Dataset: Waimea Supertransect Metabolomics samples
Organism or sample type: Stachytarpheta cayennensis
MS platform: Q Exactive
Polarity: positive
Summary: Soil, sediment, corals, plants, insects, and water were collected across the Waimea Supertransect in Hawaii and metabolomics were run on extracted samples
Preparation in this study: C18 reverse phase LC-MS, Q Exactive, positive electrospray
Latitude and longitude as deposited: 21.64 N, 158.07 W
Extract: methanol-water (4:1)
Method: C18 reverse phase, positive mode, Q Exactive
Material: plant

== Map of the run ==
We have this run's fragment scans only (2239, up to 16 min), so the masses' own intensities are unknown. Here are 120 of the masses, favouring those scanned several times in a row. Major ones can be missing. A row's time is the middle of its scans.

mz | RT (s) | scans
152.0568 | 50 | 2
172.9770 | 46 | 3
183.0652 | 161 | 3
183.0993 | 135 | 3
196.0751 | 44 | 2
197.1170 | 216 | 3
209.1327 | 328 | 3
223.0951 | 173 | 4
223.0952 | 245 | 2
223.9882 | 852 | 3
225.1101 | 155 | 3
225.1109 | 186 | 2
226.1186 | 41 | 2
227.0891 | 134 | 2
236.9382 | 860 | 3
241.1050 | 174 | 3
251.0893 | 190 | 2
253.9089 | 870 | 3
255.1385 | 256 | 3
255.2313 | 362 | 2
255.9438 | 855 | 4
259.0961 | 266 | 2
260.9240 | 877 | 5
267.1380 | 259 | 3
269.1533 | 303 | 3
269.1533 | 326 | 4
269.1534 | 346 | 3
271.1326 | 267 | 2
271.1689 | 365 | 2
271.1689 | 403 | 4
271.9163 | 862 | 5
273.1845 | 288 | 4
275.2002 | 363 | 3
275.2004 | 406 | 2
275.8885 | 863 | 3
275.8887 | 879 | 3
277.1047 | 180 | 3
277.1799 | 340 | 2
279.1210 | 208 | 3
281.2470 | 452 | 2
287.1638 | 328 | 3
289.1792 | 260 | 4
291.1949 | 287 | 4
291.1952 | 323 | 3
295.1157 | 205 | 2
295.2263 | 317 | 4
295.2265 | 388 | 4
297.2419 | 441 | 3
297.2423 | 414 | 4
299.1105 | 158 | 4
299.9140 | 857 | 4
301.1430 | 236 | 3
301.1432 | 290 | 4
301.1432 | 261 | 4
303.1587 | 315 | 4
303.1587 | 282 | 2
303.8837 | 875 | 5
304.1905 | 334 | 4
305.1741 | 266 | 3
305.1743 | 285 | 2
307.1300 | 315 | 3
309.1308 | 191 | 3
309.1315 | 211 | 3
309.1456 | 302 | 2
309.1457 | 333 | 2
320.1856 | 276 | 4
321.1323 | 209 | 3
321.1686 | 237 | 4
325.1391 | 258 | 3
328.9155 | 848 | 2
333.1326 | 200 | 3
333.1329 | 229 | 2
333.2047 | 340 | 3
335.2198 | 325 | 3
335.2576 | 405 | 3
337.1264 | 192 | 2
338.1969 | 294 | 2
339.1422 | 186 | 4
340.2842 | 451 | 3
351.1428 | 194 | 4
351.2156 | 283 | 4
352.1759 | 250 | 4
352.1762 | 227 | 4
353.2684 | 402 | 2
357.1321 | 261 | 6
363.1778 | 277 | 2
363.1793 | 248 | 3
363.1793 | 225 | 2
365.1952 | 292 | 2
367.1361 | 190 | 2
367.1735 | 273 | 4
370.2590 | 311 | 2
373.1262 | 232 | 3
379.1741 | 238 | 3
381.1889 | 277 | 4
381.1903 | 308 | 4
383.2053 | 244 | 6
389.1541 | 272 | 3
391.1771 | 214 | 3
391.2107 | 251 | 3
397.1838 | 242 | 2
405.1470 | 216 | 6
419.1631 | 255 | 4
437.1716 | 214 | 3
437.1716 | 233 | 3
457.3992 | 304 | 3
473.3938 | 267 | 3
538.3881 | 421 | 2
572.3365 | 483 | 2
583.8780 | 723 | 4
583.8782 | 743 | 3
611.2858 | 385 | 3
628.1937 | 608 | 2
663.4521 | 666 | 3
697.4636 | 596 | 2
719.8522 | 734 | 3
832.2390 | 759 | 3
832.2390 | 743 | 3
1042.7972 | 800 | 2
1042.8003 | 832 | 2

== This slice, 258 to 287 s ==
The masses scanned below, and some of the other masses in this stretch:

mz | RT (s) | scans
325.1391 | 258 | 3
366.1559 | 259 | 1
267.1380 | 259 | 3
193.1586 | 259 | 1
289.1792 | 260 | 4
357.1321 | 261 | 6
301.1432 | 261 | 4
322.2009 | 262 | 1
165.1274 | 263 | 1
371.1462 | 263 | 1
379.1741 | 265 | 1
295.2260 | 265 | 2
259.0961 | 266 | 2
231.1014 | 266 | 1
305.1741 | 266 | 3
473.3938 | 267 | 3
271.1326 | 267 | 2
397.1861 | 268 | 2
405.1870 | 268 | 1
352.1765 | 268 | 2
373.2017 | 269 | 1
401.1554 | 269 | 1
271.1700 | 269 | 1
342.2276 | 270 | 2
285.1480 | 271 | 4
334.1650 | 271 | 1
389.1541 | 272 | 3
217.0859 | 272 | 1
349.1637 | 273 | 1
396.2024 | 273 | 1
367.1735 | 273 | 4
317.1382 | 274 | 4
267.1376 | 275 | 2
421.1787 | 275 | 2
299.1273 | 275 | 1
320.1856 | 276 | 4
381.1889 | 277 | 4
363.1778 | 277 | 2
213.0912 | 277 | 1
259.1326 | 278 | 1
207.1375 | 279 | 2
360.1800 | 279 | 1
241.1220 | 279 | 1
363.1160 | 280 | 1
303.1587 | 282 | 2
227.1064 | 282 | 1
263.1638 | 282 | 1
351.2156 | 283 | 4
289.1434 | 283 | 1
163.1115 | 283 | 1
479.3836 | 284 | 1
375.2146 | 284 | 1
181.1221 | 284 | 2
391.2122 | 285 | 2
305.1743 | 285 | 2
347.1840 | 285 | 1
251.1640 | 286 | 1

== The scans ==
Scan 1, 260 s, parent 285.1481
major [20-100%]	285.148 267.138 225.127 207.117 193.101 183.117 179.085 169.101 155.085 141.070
Composition C18H21O3+; not identified further.
Assigned peaks:
  141.070: C11H9+ loss of C7H12O3
  155.085: C12H11+ loss of C6H10O3
  169.101: C13H13+ loss of C5H8O3
  179.085: C14H11+ loss of C4H10O3
  183.117: C14H15+ loss of C4H6O3
  193.101: C15H13+ loss of C3H8O3
  207.117: C16H15+ loss of C2H6O3
  225.127: C16H17O+ loss of C2H4O2
  267.138: C18H19O2+ loss of H2O
  285.148: C18H21O3+ precursor

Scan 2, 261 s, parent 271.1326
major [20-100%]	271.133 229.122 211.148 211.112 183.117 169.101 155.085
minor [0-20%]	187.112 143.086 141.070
Composition C17H19O3+; not identified further.
Assigned peaks:
  141.070: C11H9+ loss of C6H10O3
  143.086: C11H11+ loss of C6H8O3
  155.085: C12H11+ loss of C5H8O3
  169.101: C13H13+ loss of C4H6O3
  183.117: C14H15+ loss of C3H4O3
  187.112: C13H15O+ loss of C4H4O2
  211.112: C15H15O+ loss of C2H4O2
  229.122: C15H17O2+ loss of C2H2O
  271.133: C17H19O3+ precursor

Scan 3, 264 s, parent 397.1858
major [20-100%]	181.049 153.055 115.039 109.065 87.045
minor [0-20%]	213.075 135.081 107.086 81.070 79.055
C20H29O8+; most likely C20H28O8 as [M+H]+. No structure assigned.
Assigned peaks:
  79.055: C6H7+
  81.070: C6H9+
  87.045: C4H7O2+
  107.086: C8H11+
  109.065: C7H9O+
  115.039: C5H7O3+
  135.081: C9H11O+
  153.055: C8H9O3+
  181.049: C9H9O4+
  213.075: C10H13O5+ loss of C10H16O3

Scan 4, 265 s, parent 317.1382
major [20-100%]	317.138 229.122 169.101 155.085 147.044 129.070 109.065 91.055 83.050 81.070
Composition C18H21O5+; not identified further.
Assigned peaks:
  81.070: C6H9+
  83.050: C5H7O+
  91.055: C7H7+
  109.065: C7H9O+
  129.070: C10H9+ loss of C8H12O5
  147.044: C9H7O2+ loss of C9H14O3
  155.085: C12H11+ loss of C6H10O5
  169.101: C13H13+ loss of C5H8O5
  229.122: C15H17O2+ loss of C3H4O3
  317.138: C18H21O5+ precursor

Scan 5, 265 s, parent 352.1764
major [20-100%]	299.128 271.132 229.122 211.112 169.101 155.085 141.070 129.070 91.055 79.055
C18H26NO6+; most likely C18H22O6 as [M+NH4]+. No structure assigned.
Assigned peaks:
  79.055: C6H7+
  91.055: C7H7+
  129.070: C10H9+
  141.070: C11H9+
  155.085: C12H11+ loss of C6H15NO6
  169.101: C13H13+ loss of C5H13NO6
  211.112: C15H15O+
  229.122: C15H17O2+ loss of C3H9NO4
  271.132: C17H19O3+
  299.128: C18H19O4+ loss of 2 H2O + NH3

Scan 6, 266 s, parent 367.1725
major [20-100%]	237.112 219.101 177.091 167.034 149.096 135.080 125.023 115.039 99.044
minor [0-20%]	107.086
Ion formula probably C19H27O7+.
Assigned peaks:
  99.044: C5H7O2+
  107.086: C8H11+
  115.039: C5H7O3+
  125.023: C6H5O3+
  135.080: C9H11O+
  149.096: C10H13O+
  167.034: C8H7O4+
  177.091: C11H13O2+ loss of C8H14O5
  219.101: C13H15O3+ loss of C6H12O4
  237.112: C13H17O4+ loss of C6H10O3

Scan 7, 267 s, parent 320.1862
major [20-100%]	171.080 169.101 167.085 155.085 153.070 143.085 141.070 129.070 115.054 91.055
Ion formula probably C18H26NO4+.
Assigned peaks:
  91.055: C7H7+
  115.054: C9H7+
  129.070: C10H9+ loss of C8H17NO4
  141.070: C11H9+ loss of C7H17NO4
  143.085: C11H11+ loss of C7H15NO4
  153.070: C12H9+
  155.085: C12H11+ loss of C6H15NO4
  167.085: C13H11+
  169.101: C13H13+ loss of C5H13NO4
  171.080: C12H11O+ loss of C6H15NO3

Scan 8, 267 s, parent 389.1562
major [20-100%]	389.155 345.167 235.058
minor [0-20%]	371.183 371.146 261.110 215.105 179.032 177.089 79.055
Mass differences fit H2O to 371.146, CO2 to 345.167. Formula candidates: C19H26NaO7+, score 0.59. Top candidate: [M+Na]+ of C19H26O7. Under C19H26NaO7+: assigned ions: 371.146 C19H24NaO6+, 345.167 C18H26NaO5+, 261.110 C13H18NaO4+, 235.058 C10H12NaO5+, 215.105 C12H16NaO2+, 179.032 C7H8NaO4+, 177.089 C9H14NaO2+, 79.055 C6H7+. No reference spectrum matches.

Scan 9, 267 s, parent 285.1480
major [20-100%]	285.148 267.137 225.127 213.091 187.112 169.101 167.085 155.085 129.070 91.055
Composition C18H21O3+; not identified further.
Assigned peaks:
  91.055: C7H7+ loss of C11H14O3
  129.070: C10H9+ loss of C8H12O3
  155.085: C12H11+ loss of C6H10O3
  167.085: C13H11+ loss of C5H10O3
  169.101: C13H13+ loss of C5H8O3
  187.112: C13H15O+ loss of C5H6O2
  213.091: C14H13O2+ loss of C4H8O
  225.127: C16H17O+ loss of C2H4O2
  267.137: C18H19O2+ loss of H2O
  285.148: C18H21O3+ precursor

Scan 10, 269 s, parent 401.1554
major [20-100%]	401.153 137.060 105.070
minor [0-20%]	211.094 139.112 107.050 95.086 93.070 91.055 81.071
Small ions: 107.050 C7H7O+, 105.070 C8H9+, 95.086 C7H11+, 93.070 C7H9+, 91.055 C7H7+, 81.071 C6H9+. Often a marker: 91.055 (benzyl or tropylium); isomers are possible. Formula candidates: C18H29N2O4S2+, score 0.10. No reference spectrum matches.

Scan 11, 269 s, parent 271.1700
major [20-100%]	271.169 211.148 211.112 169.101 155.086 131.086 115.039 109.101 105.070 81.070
Composition C18H23O2+; not identified further.
Assigned peaks:
  81.070: C6H9+ loss of C12H14O2
  105.070: C8H9+ loss of C10H14O2
  109.101: C8H13+ loss of C10H10O2
  131.086: C10H11+ loss of C8H12O2
  155.086: C12H11+ loss of C6H12O2
  169.101: C13H13+ loss of C5H10O2
  211.112: C15H15O+ loss of C3H8O
  211.148: C16H19+ loss of C2H4O2
  271.169: C18H23O2+ precursor

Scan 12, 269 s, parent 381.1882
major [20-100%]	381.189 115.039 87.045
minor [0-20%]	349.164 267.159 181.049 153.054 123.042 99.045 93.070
Small ions: 115.039 C5H7O3+, 87.045 C4H7O2+. Formula candidates: C20H29O7+, score 0.15; C18H30NaO7+, score 0.10. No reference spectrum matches.

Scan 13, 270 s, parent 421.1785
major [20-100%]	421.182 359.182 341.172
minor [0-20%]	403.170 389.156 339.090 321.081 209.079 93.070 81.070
Mass differences fit H2O to 403.170. Small ions: 81.070 C6H9+. No confident formula. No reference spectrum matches.

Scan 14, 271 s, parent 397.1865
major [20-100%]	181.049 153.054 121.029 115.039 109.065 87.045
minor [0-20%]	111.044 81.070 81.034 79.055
C20H29O8+; most likely C20H28O8 as [M+H]+. No structure assigned.
Assigned peaks:
  79.055: C6H7+
  81.034: C5H5O+
  81.070: C6H9+
  87.045: C4H7O2+
  109.065: C7H9O+
  111.044: C6H7O2+
  115.039: C5H7O3+
  121.029: C7H5O2+
  153.054: C8H9O3+
  181.049: C9H9O4+

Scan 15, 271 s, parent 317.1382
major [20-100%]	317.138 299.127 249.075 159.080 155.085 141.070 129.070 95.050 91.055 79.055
Composition C18H21O5+; not identified further.
Assigned peaks:
  79.055: C6H7+
  91.055: C7H7+
  95.050: C6H7O+
  129.070: C10H9+ loss of C8H12O5
  141.070: C11H9+ loss of C7H12O5
  155.085: C12H11+ loss of C6H10O5
  159.080: C11H11O+ loss of C7H10O4
  249.075: C13H13O5+ loss of C5H8
  299.127: C18H19O4+ loss of H2O
  317.138: C18H21O5+ precursor

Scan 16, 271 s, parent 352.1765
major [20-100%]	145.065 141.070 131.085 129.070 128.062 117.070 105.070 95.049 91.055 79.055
Ion formula probably C18H26NO6+. This ion alone may not settle the call.
Assigned peaks:
  79.055: C6H7+
  91.055: C7H7+
  95.049: C6H7O+
  105.070: C8H9+
  117.070: C9H9+
  128.062: C10H8+•
  129.070: C10H9+
  131.085: C10H11+
  141.070: C11H9+
  145.065: C10H9O+

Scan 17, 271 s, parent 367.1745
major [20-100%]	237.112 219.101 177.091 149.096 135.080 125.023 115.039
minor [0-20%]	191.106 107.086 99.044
Ion formula probably C19H27O7+.
Assigned peaks:
  99.044: C5H7O2+
  107.086: C8H11+
  115.039: C5H7O3+
  125.023: C6H5O3+
  135.080: C9H11O+
  149.096: C10H13O+
  177.091: C11H13O2+ loss of C8H14O5
  191.106: C12H15O2+ loss of C7H12O5
  219.101: C13H15O3+ loss of C6H12O4
  237.112: C13H17O4+ loss of C6H10O3

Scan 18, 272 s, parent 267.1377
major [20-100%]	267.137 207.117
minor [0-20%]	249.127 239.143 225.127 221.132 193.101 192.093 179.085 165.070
Composition C18H19O2+; not identified further.
Assigned peaks:
  165.070: C13H9+ loss of C5H10O2
  179.085: C14H11+ loss of C4H8O2
  192.093: C15H12+•
  193.101: C15H13+ loss of C3H6O2
  207.117: C16H15+ loss of C2H4O2
  221.132: C17H17+ loss of CH2O2
  225.127: C16H17O+ loss of C2H2O
  239.143: C17H19O+ loss of CO
  249.127: C18H17O+ loss of H2O
  267.137: C18H19O2+ precursor

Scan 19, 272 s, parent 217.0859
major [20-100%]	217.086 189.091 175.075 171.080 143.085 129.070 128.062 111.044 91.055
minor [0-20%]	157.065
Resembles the [M+H-H2O]+ spectrum of Psilostachyin B (C=C1C(=O)OC2C1CCC(C)=C1CCC(=O)OC12C, m/z 245.1172); the precursor differs by -C2H4. That gives C13H13O3+. The scaffold is a hypothesis.
Assigned peaks:
  91.055: C7H7+ loss of C6H6O3
  128.062: C10H8+•
  129.070: C10H9+ loss of C3H4O3
  143.085: C11H11+ loss of C2H2O3
  157.065: C11H9O+ loss of C2H4O2
  171.080: C12H11O+ loss of CH2O2
  175.075: C11H11O2+ loss of C2H2O
  189.091: C12H13O2+ loss of CO
  217.086: C13H13O3+ precursor

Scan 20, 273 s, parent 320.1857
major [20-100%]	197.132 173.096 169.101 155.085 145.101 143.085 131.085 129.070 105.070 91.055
Ion formula probably C18H26NO4+.
Assigned peaks:
  91.055: C7H7+
  105.070: C8H9+
  129.070: C10H9+ loss of C8H17NO4
  131.085: C10H11+ loss of C8H15NO4
  143.085: C11H11+ loss of C7H15NO4
  145.101: C11H13+ loss of C7H13NO4
  155.085: C12H11+ loss of C6H15NO4
  169.101: C13H13+ loss of C5H13NO4
  173.096: C12H13O+ loss of C6H13NO3
  197.132: C15H17+ loss of C3H9NO4

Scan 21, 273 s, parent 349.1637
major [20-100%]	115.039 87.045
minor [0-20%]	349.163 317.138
Composition C19H25O6+; not identified further.
Assigned peaks:
  87.045: C4H7O2+
  115.039: C5H7O3+
  317.138: C18H21O5+ loss of CH4O
  349.163: C19H25O6+ precursor

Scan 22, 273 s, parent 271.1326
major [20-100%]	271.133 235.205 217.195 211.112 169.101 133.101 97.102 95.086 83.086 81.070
Composition C17H19O3+; not identified further.
Assigned peaks:
  81.070: C6H9+ loss of C11H10O3
  83.086: C6H11+ loss of C11H8O3
  95.086: C7H11+ loss of C10H8O3
  97.102: C7H13+ loss of C10H6O3
  133.101: C10H13+ loss of C7H6O3
  169.101: C13H13+ loss of C4H6O3
  211.112: C15H15O+ loss of C2H4O2
  271.133: C17H19O3+ precursor

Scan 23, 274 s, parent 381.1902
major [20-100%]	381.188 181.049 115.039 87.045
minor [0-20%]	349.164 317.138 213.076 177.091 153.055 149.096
C20H29O7+; most likely C20H28O7 as [M+H]+. No structure assigned. A better scan would help confirm this.
Assigned peaks:
  87.045: C4H7O2+
  115.039: C5H7O3+
  149.096: C10H13O+
  153.055: C8H9O3+
  177.091: C11H13O2+
  181.049: C9H9O4+
  213.076: C10H13O5+ loss of C10H16O2
  317.138: C18H21O5+
  349.164: C19H25O6+ loss of CH4O
  381.188: C20H29O7+ precursor

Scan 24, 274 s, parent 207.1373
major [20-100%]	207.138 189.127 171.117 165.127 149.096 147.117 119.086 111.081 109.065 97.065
Composition C13H19O2+; not identified further.
Assigned peaks:
  97.065: C6H9O+ loss of C7H10O
  109.065: C7H9O+ loss of C6H10O
  111.081: C7H11O+ loss of C6H8O
  119.086: C9H11+ loss of C4H8O2
  147.117: C11H15+ loss of C2H4O2
  149.096: C10H13O+ loss of C3H6O
  165.127: C11H17O+ loss of C2H2O
  171.117: C13H15+ loss of 2 H2O
  189.127: C13H17O+ loss of H2O
  207.138: C13H19O2+ precursor

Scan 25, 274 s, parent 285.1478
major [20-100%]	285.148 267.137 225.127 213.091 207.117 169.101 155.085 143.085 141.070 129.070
Composition C18H21O3+; not identified further.
Assigned peaks:
  129.070: C10H9+ loss of C8H12O3
  141.070: C11H9+ loss of C7H12O3
  143.085: C11H11+ loss of C7H10O3
  155.085: C12H11+ loss of C6H10O3
  169.101: C13H13+ loss of C5H8O3
  207.117: C16H15+ loss of C2H6O3
  213.091: C14H13O2+ loss of C4H8O
  225.127: C16H17O+ loss of C2H4O2
  267.137: C18H19O2+ loss of H2O
  285.148: C18H21O3+ precursor

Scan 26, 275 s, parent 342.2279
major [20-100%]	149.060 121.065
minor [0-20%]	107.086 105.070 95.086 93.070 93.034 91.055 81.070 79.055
C18H32NO5+; most likely C18H28O5 as [M+NH4]+. No structure assigned.
Assigned peaks:
  79.055: C6H7+
  81.070: C6H9+
  91.055: C7H7+
  93.034: C6H5O+
  93.070: C7H9+
  95.086: C7H11+
  105.070: C8H9+
  107.086: C8H11+
  121.065: C8H9O+
  149.060: C9H9O2+

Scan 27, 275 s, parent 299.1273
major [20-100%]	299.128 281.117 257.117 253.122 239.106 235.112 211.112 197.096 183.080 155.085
Composition C18H19O4+; not identified further.
Assigned peaks:
  155.085: C12H11+ loss of C6H8O4
  183.080: C13H11O+ loss of C5H8O3
  197.096: C14H13O+ loss of C4H6O3
  211.112: C15H15O+ loss of C3H4O3
  235.112: C17H15O+ loss of CH2O2 + H2O
  239.106: C16H15O2+ loss of C2H4O2
  253.122: C17H17O2+ loss of CH2O2
  257.117: C16H17O3+ loss of C2H2O
  281.117: C18H17O3+ loss of H2O
  299.128: C18H19O4+ precursor

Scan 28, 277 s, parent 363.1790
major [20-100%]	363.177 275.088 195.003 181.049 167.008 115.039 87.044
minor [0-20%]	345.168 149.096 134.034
Comes out with scan 23, and together they fit one molecule, C20H28O7, as [M+H]+ there and [M+H-H2O]+ here. Without that clue: C18H28NaO6+; most likely C18H28O6 as [M+Na]+. No structure assigned.
Assigned peaks:
  87.044: C4H7O2+
  115.039: C5H7O3+
  149.096: C10H13O+
  181.049: C9H9O4+ loss of C9H19NaO2
  275.088: C13H16NaO5+ loss of C5H12O
  345.168: C18H26NaO5+ loss of H2O
  363.177: C18H28NaO6+ precursor

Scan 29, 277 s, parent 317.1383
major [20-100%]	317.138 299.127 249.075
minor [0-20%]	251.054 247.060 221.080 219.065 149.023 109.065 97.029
Composition C18H21O5+; not identified further.
Assigned peaks:
  97.029: C5H5O2+
  109.065: C7H9O+
  149.023: C8H5O3+ loss of C10H16O2
  219.065: C12H11O4+ loss of C6H10O
  221.080: C12H13O4+ loss of C6H8O
  247.060: C13H11O5+ loss of C5H10
  249.075: C13H13O5+ loss of C5H8
  299.127: C18H19O4+ loss of H2O
  317.138: C18H21O5+ precursor

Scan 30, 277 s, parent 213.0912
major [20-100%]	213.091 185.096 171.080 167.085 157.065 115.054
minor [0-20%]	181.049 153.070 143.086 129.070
Composition C14H13O2+; not identified further.
Assigned peaks:
  115.054: C9H7+ loss of C5H6O2
  129.070: C10H9+ loss of C4H4O2
  143.086: C11H11+ loss of C3H2O2
  153.070: C12H9+ loss of C2H4O2
  157.065: C11H9O+ loss of C3H4O
  167.085: C13H11+ loss of CH2O2
  171.080: C12H11O+ loss of C2H2O
  185.096: C13H13O+ loss of CO
  213.091: C14H13O2+ precursor

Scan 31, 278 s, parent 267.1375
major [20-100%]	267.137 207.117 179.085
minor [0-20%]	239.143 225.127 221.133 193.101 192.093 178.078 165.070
Composition C18H19O2+; not identified further.
Assigned peaks:
  165.070: C13H9+ loss of C5H10O2
  178.078: C14H10+•
  179.085: C14H11+ loss of C4H8O2
  192.093: C15H12+•
  193.101: C15H13+ loss of C3H6O2
  207.117: C16H15+ loss of C2H4O2
  221.133: C17H17+ loss of CH2O2
  225.127: C16H17O+ loss of C2H2O
  239.143: C17H19O+ loss of CO
  267.137: C18H19O2+ precursor

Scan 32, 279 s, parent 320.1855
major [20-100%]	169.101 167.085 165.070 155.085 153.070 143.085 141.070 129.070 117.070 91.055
Ion formula probably C18H26NO4+.
Assigned peaks:
  91.055: C7H7+
  117.070: C9H9+
  129.070: C10H9+ loss of C8H17NO4
  141.070: C11H9+ loss of C7H17NO4
  143.085: C11H11+ loss of C7H15NO4
  153.070: C12H9+
  155.085: C12H11+ loss of C6H15NO4
  165.070: C13H9+
  167.085: C13H11+
  169.101: C13H13+ loss of C5H13NO4

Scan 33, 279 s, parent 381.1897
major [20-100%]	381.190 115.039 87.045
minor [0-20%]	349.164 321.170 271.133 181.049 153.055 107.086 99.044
Ion formula probably C20H29O7+. A better scan would help confirm this.
Assigned peaks:
  87.045: C4H7O2+
  99.044: C5H7O2+
  115.039: C5H7O3+
  153.055: C8H9O3+
  181.049: C9H9O4+
  321.170: C18H25O5+ loss of C2H4O2
  349.164: C19H25O6+ loss of CH4O
  381.190: C20H29O7+ precursor

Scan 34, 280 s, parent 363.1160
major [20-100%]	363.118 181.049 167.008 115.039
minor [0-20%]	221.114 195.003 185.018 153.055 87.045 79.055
Small ions: 115.039 C5H7O3+, 87.045 C4H7O2+, 79.055 C6H7+. No confident formula. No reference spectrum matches.

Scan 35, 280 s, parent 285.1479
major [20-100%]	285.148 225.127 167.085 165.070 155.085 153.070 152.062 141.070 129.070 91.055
Composition C18H21O3+; not identified further.
Assigned peaks:
  91.055: C7H7+ loss of C11H14O3
  129.070: C10H9+ loss of C8H12O3
  141.070: C11H9+ loss of C7H12O3
  152.062: C12H8+•
  153.070: C12H9+ loss of C6H12O3
  155.085: C12H11+ loss of C6H10O3
  165.070: C13H9+ loss of C5H12O3
  167.085: C13H11+ loss of C5H10O3
  225.127: C16H17O+ loss of C2H4O2
  285.148: C18H21O3+ precursor

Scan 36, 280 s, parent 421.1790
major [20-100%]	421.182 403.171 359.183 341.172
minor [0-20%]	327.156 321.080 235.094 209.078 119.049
Formula candidates: C17H29N2O10+, score 0.50. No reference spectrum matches.

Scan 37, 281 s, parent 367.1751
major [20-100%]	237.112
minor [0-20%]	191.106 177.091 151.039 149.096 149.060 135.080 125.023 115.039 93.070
Ion formula probably C19H27O7+.
Assigned peaks:
  93.070: C7H9+
  115.039: C5H7O3+
  125.023: C6H5O3+
  135.080: C9H11O+
  149.060: C9H9O2+
  149.096: C10H13O+
  151.039: C8H7O3+
  177.091: C11H13O2+ loss of C8H14O5
  191.106: C12H15O2+ loss of C7H12O5
  237.112: C13H17O4+ loss of C6H10O3

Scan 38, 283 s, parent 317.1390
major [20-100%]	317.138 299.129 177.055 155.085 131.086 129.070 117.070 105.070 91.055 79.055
Ion formula probably C18H21O5+.
Structure candidates for C18H20O5 [M+H]+, most likely first:
  19% Sorgolactone, CC1=CC(OC=C2C(=O)OC3C4=C(CCCC4C)CC23)OC1=O
  81% something else
Assigned peaks:
  79.055: C6H7+
  91.055: C7H7+
  105.070: C8H9+
  117.070: C9H9+
  129.070: C10H9+ loss of C8H12O5
  131.086: C10H11+ loss of C8H10O5
  155.085: C12H11+ loss of C6H10O5
  177.055: C10H9O3+ loss of C8H12O2
  299.129: C18H19O4+ loss of H2O
  317.138: C18H21O5+ precursor

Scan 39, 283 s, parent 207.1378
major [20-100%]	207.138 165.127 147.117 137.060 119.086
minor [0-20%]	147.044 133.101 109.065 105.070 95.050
Composition C13H19O2+; not identified further.
Assigned peaks:
  95.050: C6H7O+ loss of C7H12O
  105.070: C8H9+ loss of C5H10O2
  109.065: C7H9O+ loss of C6H10O
  119.086: C9H11+ loss of C4H8O2
  133.101: C10H13+ loss of C3H6O2
  137.060: C8H9O2+ loss of C5H10
  147.117: C11H15+ loss of C2H4O2
  165.127: C11H17O+ loss of C2H2O
  207.138: C13H19O2+ precursor

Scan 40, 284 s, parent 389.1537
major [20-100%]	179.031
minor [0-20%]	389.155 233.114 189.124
Formula candidates: C17H29N2O4S2+, score 0.11. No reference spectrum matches.

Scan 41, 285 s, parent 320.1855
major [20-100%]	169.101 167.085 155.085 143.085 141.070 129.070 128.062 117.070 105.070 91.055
Ion formula probably C18H26NO4+.
Assigned peaks:
  91.055: C7H7+
  105.070: C8H9+
  117.070: C9H9+
  128.062: C10H8+•
  129.070: C10H9+ loss of C8H17NO4
  141.070: C11H9+ loss of C7H17NO4
  143.085: C11H11+ loss of C7H15NO4
  155.085: C12H11+ loss of C6H15NO4
  167.085: C13H11+
  169.101: C13H13+ loss of C5H13NO4

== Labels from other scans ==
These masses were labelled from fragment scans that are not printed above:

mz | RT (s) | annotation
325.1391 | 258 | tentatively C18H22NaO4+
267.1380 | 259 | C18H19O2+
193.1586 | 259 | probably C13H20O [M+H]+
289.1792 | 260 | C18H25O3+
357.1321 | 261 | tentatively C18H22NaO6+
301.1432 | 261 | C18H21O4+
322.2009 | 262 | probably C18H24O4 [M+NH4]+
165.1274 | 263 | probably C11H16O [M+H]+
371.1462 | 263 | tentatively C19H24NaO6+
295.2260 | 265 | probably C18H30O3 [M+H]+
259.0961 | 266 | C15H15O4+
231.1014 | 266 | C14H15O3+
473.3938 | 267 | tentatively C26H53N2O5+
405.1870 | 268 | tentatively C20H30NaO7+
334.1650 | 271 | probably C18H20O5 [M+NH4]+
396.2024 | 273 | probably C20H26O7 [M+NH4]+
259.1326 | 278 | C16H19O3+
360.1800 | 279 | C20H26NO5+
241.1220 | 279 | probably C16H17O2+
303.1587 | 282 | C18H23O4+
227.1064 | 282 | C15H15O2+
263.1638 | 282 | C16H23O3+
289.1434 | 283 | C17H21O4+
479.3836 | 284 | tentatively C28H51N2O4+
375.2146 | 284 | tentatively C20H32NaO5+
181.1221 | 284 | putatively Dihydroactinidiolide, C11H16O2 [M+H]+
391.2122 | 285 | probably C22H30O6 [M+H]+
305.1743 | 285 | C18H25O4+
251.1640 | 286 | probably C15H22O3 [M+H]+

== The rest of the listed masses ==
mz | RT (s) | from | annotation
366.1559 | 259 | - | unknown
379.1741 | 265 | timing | probably [M+H-H2O]+ of the molecule that gives 397.1861 (C20H28O8)
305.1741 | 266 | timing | probably [M+H]+ of the molecule that gives 322.2009 (C18H24O4)
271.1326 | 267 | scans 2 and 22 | C17H19O3+
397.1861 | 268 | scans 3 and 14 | probably C20H28O8 [M+H]+
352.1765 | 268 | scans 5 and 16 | probably C18H22O6 [M+NH4]+
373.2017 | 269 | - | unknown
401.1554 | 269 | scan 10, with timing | probably [M+Na]+ of the molecule that gives 396.2024 (C20H26O7)
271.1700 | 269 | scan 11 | C18H23O2+
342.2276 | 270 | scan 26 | probably C18H28O5 [M+NH4]+
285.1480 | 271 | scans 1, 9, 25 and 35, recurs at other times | C18H21O3+ (perhaps background, or a peak's tail)
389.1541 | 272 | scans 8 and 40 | unknown
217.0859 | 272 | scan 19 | C13H13O3+
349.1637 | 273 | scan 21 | C19H25O6+
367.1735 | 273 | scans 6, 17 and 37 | tentatively C19H27O7+
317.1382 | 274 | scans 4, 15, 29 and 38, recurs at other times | C18H21O5+ (perhaps background, or a peak's tail)
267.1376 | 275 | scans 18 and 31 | C18H19O2+
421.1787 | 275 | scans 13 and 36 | unknown
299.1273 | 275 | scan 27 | C18H19O4+
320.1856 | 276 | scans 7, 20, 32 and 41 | tentatively C18H26NO4+
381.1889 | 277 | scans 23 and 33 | probably C20H28O7 [M+H]+
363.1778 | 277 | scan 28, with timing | probably C18H28O6 [M+Na]+, though it may just be [M+H-H2O]+ of the molecule that gives 381.1889 (C20H28O7)
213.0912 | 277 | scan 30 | C14H13O2+
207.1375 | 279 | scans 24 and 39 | C13H19O2+
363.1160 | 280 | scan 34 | unknown
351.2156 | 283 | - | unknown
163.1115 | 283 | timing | probably [M+H-H2O]+ of the molecule that gives 181.1221 (putatively Dihydroactinidiolide)
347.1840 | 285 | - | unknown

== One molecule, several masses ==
- At 262 s, 2 masses probably come from one molecule, C18H24O4: 322.2009 [M+NH4]+ and 305.1741 [M+H]+.
- At 268 s, 2 masses probably come from one molecule, C20H28O8: 397.1861 [M+H]+ and 379.1741 [M+H-H2O]+.
- At 273 s, 2 masses probably come from one molecule, C20H26O7: 396.2024 [M+NH4]+ and 401.1554 [M+Na]+.
- At 284 s, 2 masses probably come from one molecule, putatively Dihydroactinidiolide (C11H16O2): 181.1221 [M+H]+ and 163.1115 [M+H-H2O]+.